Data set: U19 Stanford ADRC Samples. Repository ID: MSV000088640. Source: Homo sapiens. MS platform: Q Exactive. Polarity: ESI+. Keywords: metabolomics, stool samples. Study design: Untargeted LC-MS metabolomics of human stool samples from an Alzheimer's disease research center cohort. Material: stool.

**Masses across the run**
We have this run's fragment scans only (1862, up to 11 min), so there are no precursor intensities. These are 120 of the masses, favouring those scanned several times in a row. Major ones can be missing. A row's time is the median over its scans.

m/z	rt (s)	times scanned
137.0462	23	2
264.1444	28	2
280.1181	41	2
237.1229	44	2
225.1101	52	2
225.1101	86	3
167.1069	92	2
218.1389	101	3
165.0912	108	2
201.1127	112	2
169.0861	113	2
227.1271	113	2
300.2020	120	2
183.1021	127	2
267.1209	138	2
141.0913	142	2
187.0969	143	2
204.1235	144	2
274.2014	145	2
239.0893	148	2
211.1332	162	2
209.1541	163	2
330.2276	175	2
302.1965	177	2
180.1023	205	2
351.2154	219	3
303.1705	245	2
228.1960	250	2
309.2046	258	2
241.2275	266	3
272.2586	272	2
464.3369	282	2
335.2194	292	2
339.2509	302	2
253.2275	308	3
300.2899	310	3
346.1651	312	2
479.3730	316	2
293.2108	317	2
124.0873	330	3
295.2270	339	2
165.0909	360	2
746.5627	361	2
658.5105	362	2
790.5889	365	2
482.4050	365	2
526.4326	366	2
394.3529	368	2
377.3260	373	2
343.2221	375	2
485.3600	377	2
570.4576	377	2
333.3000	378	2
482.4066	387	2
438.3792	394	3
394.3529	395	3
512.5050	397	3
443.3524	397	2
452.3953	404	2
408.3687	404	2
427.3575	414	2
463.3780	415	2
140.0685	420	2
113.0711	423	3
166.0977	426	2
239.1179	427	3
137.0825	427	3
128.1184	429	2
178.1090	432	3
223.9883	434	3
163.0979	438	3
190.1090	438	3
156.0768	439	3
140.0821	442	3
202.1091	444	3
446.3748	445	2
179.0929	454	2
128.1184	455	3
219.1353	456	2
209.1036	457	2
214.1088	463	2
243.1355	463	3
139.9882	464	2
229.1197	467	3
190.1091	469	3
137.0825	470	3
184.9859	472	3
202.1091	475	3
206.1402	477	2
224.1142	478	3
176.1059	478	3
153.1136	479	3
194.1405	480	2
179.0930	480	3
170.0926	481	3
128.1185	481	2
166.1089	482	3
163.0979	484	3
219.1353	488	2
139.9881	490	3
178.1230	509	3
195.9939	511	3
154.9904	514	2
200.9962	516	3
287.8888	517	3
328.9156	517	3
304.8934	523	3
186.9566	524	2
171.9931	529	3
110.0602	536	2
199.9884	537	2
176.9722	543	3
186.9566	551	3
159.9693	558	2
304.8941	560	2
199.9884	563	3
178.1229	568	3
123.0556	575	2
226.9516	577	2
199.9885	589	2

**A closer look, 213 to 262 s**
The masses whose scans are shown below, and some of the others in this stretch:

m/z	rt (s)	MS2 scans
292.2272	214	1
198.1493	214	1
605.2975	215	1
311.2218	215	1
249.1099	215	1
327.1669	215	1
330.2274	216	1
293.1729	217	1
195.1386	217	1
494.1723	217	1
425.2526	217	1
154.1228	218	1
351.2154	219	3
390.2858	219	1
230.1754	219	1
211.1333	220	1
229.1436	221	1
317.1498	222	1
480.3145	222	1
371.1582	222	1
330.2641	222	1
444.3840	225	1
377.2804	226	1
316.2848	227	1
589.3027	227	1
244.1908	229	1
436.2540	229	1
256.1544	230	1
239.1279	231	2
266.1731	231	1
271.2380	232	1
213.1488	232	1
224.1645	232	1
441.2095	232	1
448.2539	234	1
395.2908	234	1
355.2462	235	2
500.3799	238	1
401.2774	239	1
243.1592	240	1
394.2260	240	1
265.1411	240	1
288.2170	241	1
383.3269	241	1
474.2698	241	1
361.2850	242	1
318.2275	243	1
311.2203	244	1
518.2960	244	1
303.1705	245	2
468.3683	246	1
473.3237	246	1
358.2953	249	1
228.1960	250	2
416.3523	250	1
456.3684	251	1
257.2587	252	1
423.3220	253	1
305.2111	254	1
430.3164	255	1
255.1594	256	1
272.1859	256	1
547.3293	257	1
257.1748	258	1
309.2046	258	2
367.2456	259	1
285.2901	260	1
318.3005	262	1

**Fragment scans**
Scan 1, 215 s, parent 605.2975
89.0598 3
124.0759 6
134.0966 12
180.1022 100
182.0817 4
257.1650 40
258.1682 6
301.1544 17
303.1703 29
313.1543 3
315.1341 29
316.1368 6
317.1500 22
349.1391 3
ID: C33H41N4O7+; most likely C33H40N4O7 as [M+H]+. No structure assigned. Class: Tetrapyrroles and derivatives.
Assigned peaks: 124.0759 = C7H10NO+; 134.0966 = C9H12N+; 180.1022 = C10H14NO2+; 257.1650 = C16H21N2O+; 301.1544 = C17H21N2O3+; 303.1703 = C17H23N2O3+; 315.1341 = C17H19N2O4+; 317.1500 = C17H21N2O4+

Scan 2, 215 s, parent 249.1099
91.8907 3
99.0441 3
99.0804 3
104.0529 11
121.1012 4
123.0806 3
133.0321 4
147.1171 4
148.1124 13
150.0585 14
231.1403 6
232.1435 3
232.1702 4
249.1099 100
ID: Ion formula probably C12H18NaO4+. This scan alone may not settle the call.

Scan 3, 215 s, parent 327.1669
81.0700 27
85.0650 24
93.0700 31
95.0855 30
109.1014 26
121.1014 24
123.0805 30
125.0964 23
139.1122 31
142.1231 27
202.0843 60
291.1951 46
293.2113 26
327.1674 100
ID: Fragments with one fitting formula: 142.1231 C8H16NO+, 139.1122 C9H15O+, 125.0964 C8H13O+, 123.0805 C8H11O+, 121.1014 C9H13+, 109.1014 C8H13+, 95.0855 C7H11+, 93.0700 C7H9+, 85.0650 C5H9O+, 81.0700 C6H9+.

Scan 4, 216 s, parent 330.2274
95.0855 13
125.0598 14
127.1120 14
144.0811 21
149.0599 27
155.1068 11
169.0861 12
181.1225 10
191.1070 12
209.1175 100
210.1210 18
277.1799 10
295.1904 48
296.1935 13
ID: Composition C17H32NO5+; not identified further.
Assigned peaks: 95.0855 = C7H11+; 125.0598 = C7H9O2+; 127.1120 = C8H15O+; 149.0599 = C9H9O2+; 155.1068 = C9H15O2+; 169.0861 = C9H13O3+; 181.1225 = C11H17O2+; 277.1799 = C17H25O3+ loss of 2 H2O + NH3; 295.1904 = C17H27O4+ loss of H2O + NH3

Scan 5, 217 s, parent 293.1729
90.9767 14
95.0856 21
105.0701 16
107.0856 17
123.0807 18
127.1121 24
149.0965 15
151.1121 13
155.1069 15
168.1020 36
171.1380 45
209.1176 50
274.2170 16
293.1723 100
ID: Ion formula probably C15H26NaO4+. The call may need more than this one scan.
Assigned peaks: 95.0856 = C7H11+; 105.0701 = C8H9+; 107.0856 = C8H11+; 123.0807 = C8H11O+; 127.1121 = C8H15O+; 149.0965 = C10H13O+; 151.1121 = C10H15O+; 155.1069 = C9H15O2+; 171.1380 = C10H19O2+; 209.1176 = C12H17O3+; 293.1723 = precursor

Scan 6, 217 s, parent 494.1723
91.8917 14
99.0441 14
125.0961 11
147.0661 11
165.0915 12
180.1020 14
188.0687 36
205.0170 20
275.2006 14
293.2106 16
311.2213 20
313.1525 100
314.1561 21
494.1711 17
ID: Fragments with one fitting formula: 165.0915 C10H13O2+, 125.0961 C8H13O+, 99.0441 C5H7O2+.

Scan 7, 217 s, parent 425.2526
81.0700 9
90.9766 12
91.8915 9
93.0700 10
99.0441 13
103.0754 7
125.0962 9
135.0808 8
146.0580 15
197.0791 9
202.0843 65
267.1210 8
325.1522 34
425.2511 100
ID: Fragments with one fitting formula: 135.0808 C9H11O+, 125.0962 C8H13O+, 103.0754 C5H11O2+, 99.0441 C5H7O2+, 93.0700 C7H9+, 81.0700 C6H9+.

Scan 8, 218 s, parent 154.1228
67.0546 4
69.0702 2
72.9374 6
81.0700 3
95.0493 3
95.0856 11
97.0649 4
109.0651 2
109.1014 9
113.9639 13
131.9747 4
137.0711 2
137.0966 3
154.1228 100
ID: Ion formula probably C9H16NO+.
Assigned peaks: 67.0546 = C5H7+ loss of C4H9NO; 69.0702 = C5H9+ loss of C4H7NO; 81.0700 = C6H9+ loss of C3H7NO; 95.0493 = C6H7O+ loss of C3H9N; 95.0856 = C7H11+ loss of C2H5NO; 97.0649 = C6H9O+ loss of C3H7N; 109.0651 = C7H9O+ loss of C2H7N; 109.1014 = C8H13+ loss of CH3NO; 137.0966 = C9H13O+ loss of NH3; 154.1228 = precursor

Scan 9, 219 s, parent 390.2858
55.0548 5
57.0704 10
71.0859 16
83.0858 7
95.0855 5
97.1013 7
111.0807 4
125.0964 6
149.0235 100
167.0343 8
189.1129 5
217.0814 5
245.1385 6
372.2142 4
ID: Composition C20H40NO6+; not identified further.
Assigned peaks: 55.0548 = C4H7+; 57.0704 = C4H9+; 71.0859 = C5H11+; 83.0858 = C6H11+; 95.0855 = C7H11+; 97.1013 = C7H13+; 111.0807 = C7H11O+; 125.0964 = C8H13O+; 149.0235 = C8H5O3+; 167.0343 = C8H7O4+; 189.1129 = C9H17O4+; 245.1385 = C12H21O5+

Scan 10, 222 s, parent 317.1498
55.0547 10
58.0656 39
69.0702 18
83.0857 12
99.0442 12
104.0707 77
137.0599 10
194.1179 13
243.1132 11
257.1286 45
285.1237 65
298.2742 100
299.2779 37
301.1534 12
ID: C17H21N2O4+; most likely C17H20N2O4 as [M+H]+. No structure assigned. This scan alone may not settle the call.
Assigned peaks: 55.0547 = C4H7+; 58.0656 = C3H8N+; 69.0702 = C5H9+; 83.0857 = C6H11+; 99.0442 = C5H7O2+; 104.0707 = C4H10NO2+; 137.0599 = C8H9O2+; 194.1179 = C11H16NO2+; 243.1132 = C14H15N2O2+ loss of C3H6O2; 257.1286 = C15H17N2O2+ loss of C2H4O2; 285.1237 = C16H17N2O3+ loss of CH4O

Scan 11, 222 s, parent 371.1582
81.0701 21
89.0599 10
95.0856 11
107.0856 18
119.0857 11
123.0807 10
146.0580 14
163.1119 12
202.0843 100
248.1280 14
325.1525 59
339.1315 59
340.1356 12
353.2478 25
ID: C18H24N2NaO5+; most likely C18H24N2O5 as [M+Na]+. No structure assigned. This ion alone may not settle the call.
Assigned peaks: 81.0701 = C6H9+; 95.0856 = C7H11+; 107.0856 = C8H11+; 119.0857 = C9H11+; 123.0807 = C8H11O+; 146.0580 = C7H9NNaO+; 163.1119 = C11H15O+; 202.0843 = C10H13NNaO2+; 248.1280 = C14H18NO3+; 325.1525 = C17H22N2NaO3+ loss of CH2O2; 339.1315 = C17H20N2NaO4+ loss of CH4O

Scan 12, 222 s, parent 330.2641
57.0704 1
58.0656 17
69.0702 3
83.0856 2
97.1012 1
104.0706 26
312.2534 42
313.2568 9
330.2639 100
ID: Level 3: related to the [M+H]+ ion of 3-hydroxytetradecanoyl leucine, CCCCCCCCCCCC(O)CC(=O)NC(CC(C)C)C(=O)O, with -C2H4 (-28.0313 Da). Ion C18H36NO4+, neutral C18H35NO4. The formula is firmer than the structure.
Assigned peaks: 57.0704 = C4H9+; 58.0656 = C3H8N+; 69.0702 = C5H9+; 83.0856 = C6H11+; 97.1012 = C7H13+; 104.0706 = C4H10NO2+; 312.2534 = C18H34NO3+ loss of H2O; 330.2639 = precursor

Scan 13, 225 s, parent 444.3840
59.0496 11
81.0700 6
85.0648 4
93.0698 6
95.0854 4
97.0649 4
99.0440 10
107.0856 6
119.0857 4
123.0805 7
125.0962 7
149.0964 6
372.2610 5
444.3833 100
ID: Ranked ion formulas (unconfirmed): C29H50NO2+, score 0.88. The first would be C29H49NO2 as [M+H]+. Under C29H50NO2+: fragment formulas: 149.0964 C10H13O+, 125.0962 C8H13O+, 123.0805 C8H11O+, 119.0857 C9H11+, 107.0856 C8H11+, 99.0440 C5H7O2+, 97.0649 C6H9O+, 95.0854 C7H11+, 93.0698 C7H9+, 85.0648 C5H9O+, 81.0700 C6H9+, 59.0496 C3H7O+.

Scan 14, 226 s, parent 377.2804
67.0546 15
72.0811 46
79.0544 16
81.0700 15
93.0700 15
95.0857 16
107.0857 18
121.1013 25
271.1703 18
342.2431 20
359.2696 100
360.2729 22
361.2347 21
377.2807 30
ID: C22H37N2O3+; most likely C22H36N2O3 as [M+H]+. No structure assigned.
Assigned peaks: 67.0546 = C5H7+; 72.0811 = C4H10N+; 79.0544 = C6H7+; 81.0700 = C6H9+; 93.0700 = C7H9+; 95.0857 = C7H11+; 107.0857 = C8H11+; 121.1013 = C9H13+; 342.2431 = C22H32NO2+ loss of H2O + NH3; 359.2696 = C22H35N2O2+ loss of H2O; 377.2807 = precursor

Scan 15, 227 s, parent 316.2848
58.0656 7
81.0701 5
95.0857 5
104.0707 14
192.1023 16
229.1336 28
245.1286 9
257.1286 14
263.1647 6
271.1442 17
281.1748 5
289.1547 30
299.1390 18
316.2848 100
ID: Ion formula probably C18H38NO3+. Much of the strong signal is not assigned to this ion.

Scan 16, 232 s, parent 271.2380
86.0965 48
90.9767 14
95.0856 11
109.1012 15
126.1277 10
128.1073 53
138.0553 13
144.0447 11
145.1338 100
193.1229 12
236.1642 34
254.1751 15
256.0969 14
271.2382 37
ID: Ion formula probably C15H31N2O2+.
Candidates for C15H30N2O2 [M+H]+, with the chance of each: CCCCCCCC(=O)NCCCCCNC(C)=O (in silico), p=15%; none of these, p=85%
Assigned peaks: 86.0965 = C5H12N+; 95.0856 = C7H11+; 109.1012 = C8H13+; 126.1277 = C8H16N+; 128.1073 = C7H14NO+; 145.1338 = C7H17N2O+; 271.2382 = precursor

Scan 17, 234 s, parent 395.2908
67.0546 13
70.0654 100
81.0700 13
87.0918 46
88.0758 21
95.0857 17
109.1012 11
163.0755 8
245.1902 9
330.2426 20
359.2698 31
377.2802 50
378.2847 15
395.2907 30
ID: C22H39N2O4+; most likely C22H38N2O4 as [M+H]+. No structure assigned.
Assigned peaks: 67.0546 = C5H7+; 70.0654 = C4H8N+; 81.0700 = C6H9+; 87.0918 = C4H11N2+; 88.0758 = C4H10NO+; 95.0857 = C7H11+; 109.1012 = C8H13+; 163.0755 = C10H11O2+; 245.1902 = C17H25O+; 330.2426 = C21H32NO2+; 359.2698 = C22H35N2O2+ loss of 2 H2O; 377.2802 = C22H37N2O3+ loss of H2O; 395.2907 = precursor

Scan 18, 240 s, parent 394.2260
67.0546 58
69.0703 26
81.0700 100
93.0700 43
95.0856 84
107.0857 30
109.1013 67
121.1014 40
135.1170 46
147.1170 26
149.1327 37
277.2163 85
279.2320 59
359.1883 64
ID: C18H36NO6S+; most likely C18H32O6S as [M+NH4]+. No structure assigned. Class: Fatty Acyls.
Assigned peaks: 67.0546 = C5H7+; 69.0703 = C5H9+; 81.0700 = C6H9+; 93.0700 = C7H9+; 95.0856 = C7H11+; 107.0857 = C8H11+; 109.1013 = C8H13+; 121.1014 = C9H13+; 135.1170 = C10H15+; 147.1170 = C11H15+; 149.1327 = C11H17+; 359.1883 = C18H31O5S+ loss of H2O + NH3

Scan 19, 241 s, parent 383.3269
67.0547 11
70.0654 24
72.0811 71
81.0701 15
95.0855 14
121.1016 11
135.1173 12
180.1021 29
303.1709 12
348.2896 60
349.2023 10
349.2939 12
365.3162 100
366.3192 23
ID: C22H43N2O3+; most likely C22H42N2O3 as [M+H]+. No structure assigned.
Assigned peaks: 67.0547 = C5H7+; 70.0654 = C4H8N+; 72.0811 = C4H10N+; 81.0701 = C6H9+; 95.0855 = C7H11+; 121.1016 = C9H13+; 135.1173 = C10H15+; 180.1021 = C10H14NO2+; 348.2896 = C22H38NO2+ loss of H2O + NH3; 365.3162 = C22H41N2O2+ loss of H2O

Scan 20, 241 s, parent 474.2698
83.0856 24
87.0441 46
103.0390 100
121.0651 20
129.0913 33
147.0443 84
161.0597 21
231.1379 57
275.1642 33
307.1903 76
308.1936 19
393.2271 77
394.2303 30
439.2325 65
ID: C23H40NO9+; most likely C23H36O9 as [M+NH4]+. No structure assigned.
Assigned peaks: 83.0856 = C6H11+; 87.0441 = C4H7O2+; 103.0390 = C4H7O3+; 121.0651 = C8H9O+; 129.0913 = C7H13O2+; 147.0443 = C9H7O2+; 161.0597 = C10H9O2+; 231.1379 = C15H19O2+; 307.1903 = C18H27O4+; 393.2271 = C22H33O6+; 439.2325 = C23H35O8+ loss of H2O + NH3

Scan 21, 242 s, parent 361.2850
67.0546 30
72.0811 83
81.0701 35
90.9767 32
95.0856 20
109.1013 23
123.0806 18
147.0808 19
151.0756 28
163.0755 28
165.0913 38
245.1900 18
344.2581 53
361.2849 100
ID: Composition C22H37N2O2+; not identified further.
Assigned peaks: 67.0546 = C5H7+; 72.0811 = C4H10N+; 81.0701 = C6H9+; 95.0856 = C7H11+; 109.1013 = C8H13+; 123.0806 = C8H11O+; 147.0808 = C10H11O+; 151.0756 = C9H11O2+; 163.0755 = C10H11O2+; 165.0913 = C10H13O2+; 245.1900 = C17H25O+; 344.2581 = C22H34NO2+ loss of NH3; 361.2849 = precursor

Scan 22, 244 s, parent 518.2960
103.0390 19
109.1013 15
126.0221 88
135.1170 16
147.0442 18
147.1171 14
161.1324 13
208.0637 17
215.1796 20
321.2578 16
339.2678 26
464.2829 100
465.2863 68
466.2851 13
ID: Fragments with one fitting formula: 161.1324 C12H17+, 147.1171 C11H15+, 135.1170 C10H15+, 109.1013 C8H13+, 103.0390 C4H7O3+. Ranked ion formulas (unconfirmed): C29H44NO5S+, score 0.14.

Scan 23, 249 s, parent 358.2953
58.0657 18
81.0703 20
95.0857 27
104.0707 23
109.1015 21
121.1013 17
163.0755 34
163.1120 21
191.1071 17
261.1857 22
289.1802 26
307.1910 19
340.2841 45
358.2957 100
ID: Ion formula probably C20H40NO4+.
Assigned peaks: 58.0657 = C3H8N+; 81.0703 = C6H9+; 95.0857 = C7H11+; 104.0707 = C4H10NO2+; 109.1015 = C8H13+; 121.1013 = C9H13+; 163.0755 = C10H11O2+; 163.1120 = C11H15O+; 191.1071 = C12H15O2+; 340.2841 = C20H38NO3+ loss of H2O; 358.2957 = precursor

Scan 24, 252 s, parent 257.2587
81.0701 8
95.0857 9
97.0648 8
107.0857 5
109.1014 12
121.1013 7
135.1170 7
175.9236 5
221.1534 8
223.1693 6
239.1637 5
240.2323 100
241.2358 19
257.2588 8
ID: C15H33N2O+; most likely C15H32N2O as [M+H]+. No structure assigned.
Candidates for C15H32N2O [M+H]+, with the chance of each: N-(3-aminopropyl)dodecanamide, CCCCCCCCCCCC(=O)NCCCN, p=21%; none of these, p=79%
Assigned peaks: 81.0701 = C6H9+; 95.0857 = C7H11+; 97.0648 = C6H9O+; 107.0857 = C8H11+; 109.1014 = C8H13+; 121.1013 = C9H13+; 135.1170 = C10H15+; 240.2323 = C15H30NO+ loss of NH3; 257.2588 = precursor

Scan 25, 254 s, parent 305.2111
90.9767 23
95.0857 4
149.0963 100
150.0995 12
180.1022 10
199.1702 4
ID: C19H29O3+; most likely C19H28O3 as [M+H]+. No structure assigned.
Candidates for C19H28O3 [M+H]+, with the chance of each: Cc1cc(C)c2c(c1C)OC(C)(CCCC(C)C(=O)O)CC2 (in silico), p=15%; none of these, p=85%
Assigned peaks: 95.0857 = C7H11+; 149.0963 = C10H13O+

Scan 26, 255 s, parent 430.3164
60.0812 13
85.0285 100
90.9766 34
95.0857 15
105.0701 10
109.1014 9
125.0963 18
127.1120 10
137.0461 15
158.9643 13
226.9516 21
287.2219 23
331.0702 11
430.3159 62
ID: acylcarnitine; CAR 16:1;O2; C23H43NO6; [M+H]+.
Assigned peaks: 60.0812 = C3H10N+; 85.0285 = C4H5O2+; 95.0857 = C7H11+; 105.0701 = C8H9+; 109.1014 = C8H13+; 125.0963 = C8H13O+; 127.1120 = C8H15O+; 287.2219 = C16H31O4+; 430.3159 = precursor

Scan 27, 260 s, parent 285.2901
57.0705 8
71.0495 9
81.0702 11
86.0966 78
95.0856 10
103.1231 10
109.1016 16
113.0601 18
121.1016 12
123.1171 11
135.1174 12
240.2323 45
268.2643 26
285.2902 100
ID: C17H37N2O+; most likely C17H36N2O as [M+H]+. No structure assigned.
Candidates for C17H36N2O [M+H]+, with the chance of each: N-(5-aminopentyl)dodecanamide, CCCCCCCCCCCC(=O)NCCCCCN (in silico), p=13%; N-(3-aminopropyl)tetradecanamide, CCCCCCCCCCCCCC(=O)NCCCN, p=4%; none of these, p=83%
Assigned peaks: 57.0705 = C4H9+; 71.0495 = C4H7O+; 81.0702 = C6H9+; 86.0966 = C5H12N+; 95.0856 = C7H11+; 103.1231 = C5H15N2+; 109.1016 = C8H13+; 121.1016 = C9H13+; 123.1171 = C9H15+; 135.1174 = C10H15+; 240.2323 = C15H30NO+ loss of C2H7N; 268.2643 = C17H34NO+ loss of NH3; 285.2902 = precursor

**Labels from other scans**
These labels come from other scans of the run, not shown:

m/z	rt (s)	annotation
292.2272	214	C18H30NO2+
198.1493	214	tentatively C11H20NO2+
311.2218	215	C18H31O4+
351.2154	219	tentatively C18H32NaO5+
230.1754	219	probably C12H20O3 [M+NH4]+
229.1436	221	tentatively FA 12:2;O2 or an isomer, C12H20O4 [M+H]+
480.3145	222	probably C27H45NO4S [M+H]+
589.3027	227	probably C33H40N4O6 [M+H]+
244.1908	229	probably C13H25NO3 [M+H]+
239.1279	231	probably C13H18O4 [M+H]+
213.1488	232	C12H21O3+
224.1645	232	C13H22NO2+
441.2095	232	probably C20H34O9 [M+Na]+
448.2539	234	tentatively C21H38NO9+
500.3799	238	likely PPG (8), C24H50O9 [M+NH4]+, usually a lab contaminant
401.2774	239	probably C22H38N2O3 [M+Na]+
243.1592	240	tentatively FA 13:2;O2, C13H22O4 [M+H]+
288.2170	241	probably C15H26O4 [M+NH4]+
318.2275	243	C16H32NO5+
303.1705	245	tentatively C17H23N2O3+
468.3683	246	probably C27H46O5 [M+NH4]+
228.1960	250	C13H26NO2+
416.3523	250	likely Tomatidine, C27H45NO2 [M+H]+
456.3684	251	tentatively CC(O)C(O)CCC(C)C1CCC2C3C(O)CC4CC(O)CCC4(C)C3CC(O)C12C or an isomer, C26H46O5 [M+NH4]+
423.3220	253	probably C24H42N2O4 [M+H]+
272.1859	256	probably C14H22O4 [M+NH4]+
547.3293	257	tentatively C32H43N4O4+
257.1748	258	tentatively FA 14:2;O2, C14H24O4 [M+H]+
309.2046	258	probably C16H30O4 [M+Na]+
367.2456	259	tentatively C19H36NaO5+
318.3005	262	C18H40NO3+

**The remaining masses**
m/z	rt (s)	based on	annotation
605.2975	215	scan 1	probably C33H40N4O7 [M+H]+
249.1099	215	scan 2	tentatively C12H18NaO4+
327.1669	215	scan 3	unknown
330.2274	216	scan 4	C17H32NO5+
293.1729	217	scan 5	tentatively C15H26NaO4+
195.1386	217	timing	probably [M+H-H2O]+ of the molecule that gives 230.1754 (C12H20O3)
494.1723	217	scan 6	unknown
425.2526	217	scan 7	unknown
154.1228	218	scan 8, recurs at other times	tentatively C9H16NO+ (perhaps background, or a peak's tail)
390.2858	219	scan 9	C20H40NO6+
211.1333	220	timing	probably [M+H-H2O]+ of the molecule that gives 229.1436 (tentatively FA 12:2;O2 or an isomer)
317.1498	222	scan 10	probably C17H20N2O4 [M+H]+
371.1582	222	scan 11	probably C18H24N2O5 [M+Na]+
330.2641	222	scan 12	probably C18H35NO4 [M+H]+
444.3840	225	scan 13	unknown
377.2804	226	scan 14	probably C22H36N2O3 [M+H]+
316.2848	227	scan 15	tentatively C18H38NO3+ (the spectrum may be mixed)
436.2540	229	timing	probably [M+NH4]+ of the molecule that gives 441.2095 (C20H34O9)
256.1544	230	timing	probably [M+NH4]+ of the molecule that gives 239.1279 (C13H18O4)
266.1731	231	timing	probably [M+Na]+ of the molecule that gives 244.1908 (C13H25NO3)
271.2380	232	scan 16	tentatively C15H31N2O2+
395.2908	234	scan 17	probably C22H38N2O4 [M+H]+
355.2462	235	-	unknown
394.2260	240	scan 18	probably C18H32O6S [M+NH4]+
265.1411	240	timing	probably [M+Na]+ of the molecule that gives 243.1592 (tentatively FA 13:2;O2)
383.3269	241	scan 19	probably C22H42N2O3 [M+H]+
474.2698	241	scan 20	probably C23H36O9 [M+NH4]+
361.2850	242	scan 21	C22H37N2O2+
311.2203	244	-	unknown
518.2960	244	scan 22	unknown
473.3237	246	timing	probably [M+Na]+ of the molecule that gives 468.3683 (C27H46O5)
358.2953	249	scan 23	tentatively C20H40NO4+
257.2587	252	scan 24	probably C15H32N2O [M+H]+
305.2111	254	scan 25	probably C19H28O3 [M+H]+
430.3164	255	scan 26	CAR 16:1;O2, C23H43NO6 [M+H]+
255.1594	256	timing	probably [M+H]+ of the molecule that gives 272.1859 (C14H22O4)
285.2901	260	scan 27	probably C17H36N2O [M+H]+

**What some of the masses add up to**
- At 219 s, 2 masses probably come from one molecule, C12H20O3: 230.1754 [M+NH4]+ and 195.1386 [M+H-H2O]+.
- At 221 s, 2 masses probably come from one molecule, tentatively FA 12:2;O2 or an isomer (C12H20O4): 229.1436 [M+H]+ and 211.1333 [M+H-H2O]+.
- At 229 s, 2 masses probably come from one molecule, C13H25NO3: 244.1908 [M+H]+ and 266.1731 [M+Na]+.
- At 231 s, 2 masses probably come from one molecule, C13H18O4: 239.1279 [M+H]+ and 256.1544 [M+NH4]+.
- At 232 s, 2 masses probably come from one molecule, C20H34O9: 441.2095 [M+Na]+ and 436.2540 [M+NH4]+.
- At 240 s, 2 masses probably come from one molecule, tentatively FA 13:2;O2 (C13H22O4): 243.1592 [M+H]+ and 265.1411 [M+Na]+.
- At 246 s, 2 masses probably come from one molecule, C27H46O5: 468.3683 [M+NH4]+ and 473.3237 [M+Na]+.
- At 256 s, 2 masses probably come from one molecule, C14H22O4: 272.1859 [M+NH4]+ and 255.1594 [M+H]+.